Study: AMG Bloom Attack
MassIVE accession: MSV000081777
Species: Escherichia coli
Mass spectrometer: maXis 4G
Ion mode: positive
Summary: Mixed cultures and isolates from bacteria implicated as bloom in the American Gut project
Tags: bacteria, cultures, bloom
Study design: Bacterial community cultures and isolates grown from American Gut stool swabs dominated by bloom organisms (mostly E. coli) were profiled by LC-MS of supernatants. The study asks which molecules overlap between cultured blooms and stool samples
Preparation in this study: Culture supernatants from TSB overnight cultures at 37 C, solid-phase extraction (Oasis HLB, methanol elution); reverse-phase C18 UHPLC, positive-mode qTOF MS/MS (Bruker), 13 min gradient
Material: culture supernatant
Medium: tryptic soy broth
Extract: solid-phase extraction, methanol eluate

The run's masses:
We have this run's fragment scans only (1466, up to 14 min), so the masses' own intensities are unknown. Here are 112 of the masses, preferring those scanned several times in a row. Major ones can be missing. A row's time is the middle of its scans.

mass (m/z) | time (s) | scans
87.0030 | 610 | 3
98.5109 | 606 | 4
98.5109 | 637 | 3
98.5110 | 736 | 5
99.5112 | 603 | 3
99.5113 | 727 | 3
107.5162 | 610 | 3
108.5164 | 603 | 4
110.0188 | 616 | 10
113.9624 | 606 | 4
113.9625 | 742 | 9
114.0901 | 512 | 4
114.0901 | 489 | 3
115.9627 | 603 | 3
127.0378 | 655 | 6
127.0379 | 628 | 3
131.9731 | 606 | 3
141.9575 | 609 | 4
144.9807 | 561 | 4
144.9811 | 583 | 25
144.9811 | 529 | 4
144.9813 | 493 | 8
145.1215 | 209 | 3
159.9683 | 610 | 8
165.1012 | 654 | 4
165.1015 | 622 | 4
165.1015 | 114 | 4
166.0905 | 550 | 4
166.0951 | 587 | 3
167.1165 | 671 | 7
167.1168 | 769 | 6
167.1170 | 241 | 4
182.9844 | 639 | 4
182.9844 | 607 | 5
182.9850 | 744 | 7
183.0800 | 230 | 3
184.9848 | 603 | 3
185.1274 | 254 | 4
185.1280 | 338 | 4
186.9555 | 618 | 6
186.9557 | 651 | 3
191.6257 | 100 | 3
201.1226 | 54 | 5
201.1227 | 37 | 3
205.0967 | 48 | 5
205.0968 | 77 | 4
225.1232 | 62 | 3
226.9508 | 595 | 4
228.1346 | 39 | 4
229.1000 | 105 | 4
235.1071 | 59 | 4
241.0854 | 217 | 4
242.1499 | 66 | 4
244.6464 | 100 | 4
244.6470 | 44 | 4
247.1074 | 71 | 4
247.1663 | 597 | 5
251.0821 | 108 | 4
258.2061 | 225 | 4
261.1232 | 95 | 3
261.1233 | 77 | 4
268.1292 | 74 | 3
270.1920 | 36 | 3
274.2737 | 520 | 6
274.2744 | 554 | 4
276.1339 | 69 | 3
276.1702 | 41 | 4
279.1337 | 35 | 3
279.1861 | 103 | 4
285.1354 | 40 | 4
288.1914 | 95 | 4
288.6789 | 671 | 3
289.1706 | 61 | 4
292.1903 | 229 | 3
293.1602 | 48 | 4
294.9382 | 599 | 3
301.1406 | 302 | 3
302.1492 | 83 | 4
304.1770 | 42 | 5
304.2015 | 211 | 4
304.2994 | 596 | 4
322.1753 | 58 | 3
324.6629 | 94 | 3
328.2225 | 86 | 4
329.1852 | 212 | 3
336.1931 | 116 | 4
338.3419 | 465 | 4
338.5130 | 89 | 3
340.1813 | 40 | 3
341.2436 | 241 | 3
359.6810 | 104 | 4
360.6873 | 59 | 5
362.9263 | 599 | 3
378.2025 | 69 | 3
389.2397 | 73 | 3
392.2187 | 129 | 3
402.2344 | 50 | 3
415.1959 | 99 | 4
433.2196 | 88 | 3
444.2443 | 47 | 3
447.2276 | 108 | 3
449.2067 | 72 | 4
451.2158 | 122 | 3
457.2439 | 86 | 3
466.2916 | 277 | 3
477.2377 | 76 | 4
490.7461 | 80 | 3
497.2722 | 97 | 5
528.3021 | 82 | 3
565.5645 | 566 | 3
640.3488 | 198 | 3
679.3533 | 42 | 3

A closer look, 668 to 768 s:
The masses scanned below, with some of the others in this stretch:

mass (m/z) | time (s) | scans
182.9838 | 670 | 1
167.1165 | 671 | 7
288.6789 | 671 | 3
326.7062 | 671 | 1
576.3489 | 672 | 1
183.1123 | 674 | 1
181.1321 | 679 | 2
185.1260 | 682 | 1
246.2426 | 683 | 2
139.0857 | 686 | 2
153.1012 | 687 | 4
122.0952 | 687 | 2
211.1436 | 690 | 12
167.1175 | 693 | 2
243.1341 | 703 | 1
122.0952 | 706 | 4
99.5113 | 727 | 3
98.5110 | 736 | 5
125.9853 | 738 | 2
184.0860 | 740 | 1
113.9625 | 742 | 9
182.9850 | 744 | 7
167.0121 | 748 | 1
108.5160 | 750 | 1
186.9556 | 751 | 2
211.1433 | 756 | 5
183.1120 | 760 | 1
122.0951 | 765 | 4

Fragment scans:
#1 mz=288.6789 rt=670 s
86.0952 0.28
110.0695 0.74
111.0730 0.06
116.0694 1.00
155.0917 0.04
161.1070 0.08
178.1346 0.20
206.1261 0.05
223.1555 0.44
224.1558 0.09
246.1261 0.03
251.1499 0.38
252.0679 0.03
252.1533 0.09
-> By mass alone: 86.0952 C5H12N+.

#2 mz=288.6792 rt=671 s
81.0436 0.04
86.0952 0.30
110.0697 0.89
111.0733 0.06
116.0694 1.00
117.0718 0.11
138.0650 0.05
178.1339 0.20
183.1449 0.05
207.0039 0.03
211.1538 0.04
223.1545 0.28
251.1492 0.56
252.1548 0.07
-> By mass alone: 86.0952 C5H12N+.

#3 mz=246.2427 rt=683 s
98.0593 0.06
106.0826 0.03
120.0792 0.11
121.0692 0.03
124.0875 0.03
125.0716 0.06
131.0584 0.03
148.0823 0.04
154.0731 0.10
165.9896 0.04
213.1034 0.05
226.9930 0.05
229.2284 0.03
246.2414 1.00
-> Tentative composition C14H32NO2+. This scan alone may not settle the call.

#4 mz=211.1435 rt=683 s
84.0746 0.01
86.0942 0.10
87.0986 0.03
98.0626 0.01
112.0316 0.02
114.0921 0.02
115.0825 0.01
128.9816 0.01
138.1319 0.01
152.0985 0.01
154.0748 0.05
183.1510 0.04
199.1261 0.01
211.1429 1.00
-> Tentative composition C11H19N2O2+.

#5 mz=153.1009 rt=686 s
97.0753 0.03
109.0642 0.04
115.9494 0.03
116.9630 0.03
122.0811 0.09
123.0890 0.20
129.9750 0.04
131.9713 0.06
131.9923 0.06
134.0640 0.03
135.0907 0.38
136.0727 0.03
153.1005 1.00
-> C8H13N2O+; most likely C8H12N2O as [M+H]+. No structure assigned. This scan alone may not settle the call. (p = 0.90).
Annotated peaks: 97.0753 = C5H9N2+ (C3H4O lost); 109.0642 = C7H9O+ (CH4N2 lost); 123.0890 = C7H11N2+ (CH2O lost); 135.0907 = C8H11N2+ (H2O lost); 153.1005 = precursor

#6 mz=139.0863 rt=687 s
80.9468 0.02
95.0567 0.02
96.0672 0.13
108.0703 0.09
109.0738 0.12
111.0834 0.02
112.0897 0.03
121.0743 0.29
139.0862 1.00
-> C7H11N2O+; most likely C7H10N2O as [M+H]+. No structure assigned. (p = 0.90).
Annotated peaks: 109.0738 = C6H9N2+ (CH2O lost); 121.0743 = C7H9N2+ (H2O lost); 139.0862 = precursor
Chance of each structure for C7H10N2O [M+H]+: 0.15 2-(3-methylpyrazin-2-yl)ethanol, Cc1nccnc1CCO; 0.15 2-(6-methylpyrazin-2-yl)ethanol, Cc1cncc(CCO)n1; 0.05 2-(5-methylpyrazin-2-yl)ethanol, Cc1cnc(CCO)cn1; 0.03 3-(2-methyl-1H-imidazol-5-yl)prop-2-en-1-ol, Cc1ncc(C=CCO)[nH]1; 0.62 not listed

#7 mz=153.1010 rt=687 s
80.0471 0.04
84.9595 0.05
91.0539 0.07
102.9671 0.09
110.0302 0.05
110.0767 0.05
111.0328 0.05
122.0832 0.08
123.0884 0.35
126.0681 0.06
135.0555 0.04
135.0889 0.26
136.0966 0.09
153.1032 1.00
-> Neutral losses: H2O to 135.0889, CH2O to 123.0884. By mass alone: 91.0539 C7H7+.

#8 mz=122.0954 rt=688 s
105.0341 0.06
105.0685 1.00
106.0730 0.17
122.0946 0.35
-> The ion is C8H12N+. (p = 0.91).
Annotated peaks: 105.0685 = C8H9+ (NH3 lost); 122.0946 = precursor

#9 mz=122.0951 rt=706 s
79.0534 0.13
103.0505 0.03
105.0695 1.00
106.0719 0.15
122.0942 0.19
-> The ion is C8H12N+. (p = 1.00). Class: Benzene and substituted derivatives.
Annotated peaks: 79.0534 = C6H7+ (C2H5N lost); 105.0695 = C8H9+ (NH3 lost); 122.0942 = precursor

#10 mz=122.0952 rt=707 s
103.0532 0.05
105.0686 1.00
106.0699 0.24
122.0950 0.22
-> The ion is C8H12N+. (p = 1.00). Class: Benzene and substituted derivatives.
Annotated peaks: 105.0686 = C8H9+ (NH3 lost); 122.0950 = precursor

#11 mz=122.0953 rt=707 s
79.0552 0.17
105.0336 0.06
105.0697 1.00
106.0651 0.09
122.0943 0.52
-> The ion is C8H12N+. (p = 1.00). Class: Benzene and substituted derivatives.
Annotated peaks: 79.0552 = C6H7+ (C2H5N lost); 105.0697 = C8H9+ (NH3 lost); 106.0651 = C7H8N+ (CH4 lost); 122.0943 = precursor

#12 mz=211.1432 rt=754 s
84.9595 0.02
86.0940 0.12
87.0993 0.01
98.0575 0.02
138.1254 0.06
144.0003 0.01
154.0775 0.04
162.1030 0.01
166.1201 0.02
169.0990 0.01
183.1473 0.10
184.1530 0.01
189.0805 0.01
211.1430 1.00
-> The ion is C11H19N2O2+. (p = 0.97). Class: Carboxylic acids and derivatives.
Annotated peaks: 86.0940 = C5H12N+; 98.0575 = C5H8NO+; 138.1254 = C9H16N+ (C2H3NO2 lost); 166.1201 = C10H16NO+ (CH3NO lost); 183.1473 = C10H19N2O+ (CO lost); 211.1430 = precursor
Chance of each structure for C11H18N2O2 [M+H]+: 0.20 Cyclo(proline-leucine), CC(C)CC1NC(=O)C2CCCN2C1=O; 0.04 CCCCC1NC(=O)C2CCCN2C1=O; 0.76 not listed

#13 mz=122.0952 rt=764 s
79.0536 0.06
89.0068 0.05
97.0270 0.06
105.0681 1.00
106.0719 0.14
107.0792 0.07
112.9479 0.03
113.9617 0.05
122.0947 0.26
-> The ion is C8H12N+. (p = 1.00). Class: Benzene and substituted derivatives.
Annotated peaks: 79.0536 = C6H7+ (C2H5N lost); 105.0681 = C8H9+ (NH3 lost); 122.0947 = precursor

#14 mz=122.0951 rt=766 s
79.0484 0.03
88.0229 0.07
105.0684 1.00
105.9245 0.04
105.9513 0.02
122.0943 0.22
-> The ion is C8H12N+. (p = 0.99). Class: Benzene and substituted derivatives.
Annotated peaks: 105.0684 = C8H9+ (NH3 lost); 122.0943 = precursor

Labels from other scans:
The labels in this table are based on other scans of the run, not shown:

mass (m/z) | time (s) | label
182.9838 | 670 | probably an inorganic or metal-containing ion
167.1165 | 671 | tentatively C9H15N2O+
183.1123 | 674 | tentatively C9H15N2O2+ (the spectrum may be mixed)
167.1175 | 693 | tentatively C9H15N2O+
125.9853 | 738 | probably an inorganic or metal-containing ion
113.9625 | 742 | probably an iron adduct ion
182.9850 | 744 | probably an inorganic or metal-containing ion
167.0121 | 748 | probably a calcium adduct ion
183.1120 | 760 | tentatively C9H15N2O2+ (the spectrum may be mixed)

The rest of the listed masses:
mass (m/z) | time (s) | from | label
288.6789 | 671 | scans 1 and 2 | no label
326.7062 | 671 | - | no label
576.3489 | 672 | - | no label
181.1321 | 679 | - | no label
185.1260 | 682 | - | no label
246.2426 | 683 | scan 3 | tentatively C14H32NO2+
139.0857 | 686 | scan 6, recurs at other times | probably C7H10N2O [M+H]+ (perhaps background, or a peak's tail)
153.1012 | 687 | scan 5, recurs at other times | probably C8H12N2O [M+H]+ (perhaps background, or a peak's tail)
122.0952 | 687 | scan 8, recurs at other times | C8H12N+ (perhaps background, or a peak's tail)
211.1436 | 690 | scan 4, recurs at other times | tentatively C11H19N2O2+ (perhaps background, or a peak's tail)
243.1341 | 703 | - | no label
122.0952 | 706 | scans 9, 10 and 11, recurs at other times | C8H12N+ (perhaps background, or a peak's tail)
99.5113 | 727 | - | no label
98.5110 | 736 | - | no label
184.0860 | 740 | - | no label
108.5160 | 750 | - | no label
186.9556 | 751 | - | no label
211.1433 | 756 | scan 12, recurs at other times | C11H19N2O2+ (perhaps background, or a peak's tail)
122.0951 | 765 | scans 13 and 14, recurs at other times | C8H12N+ (perhaps background, or a peak's tail)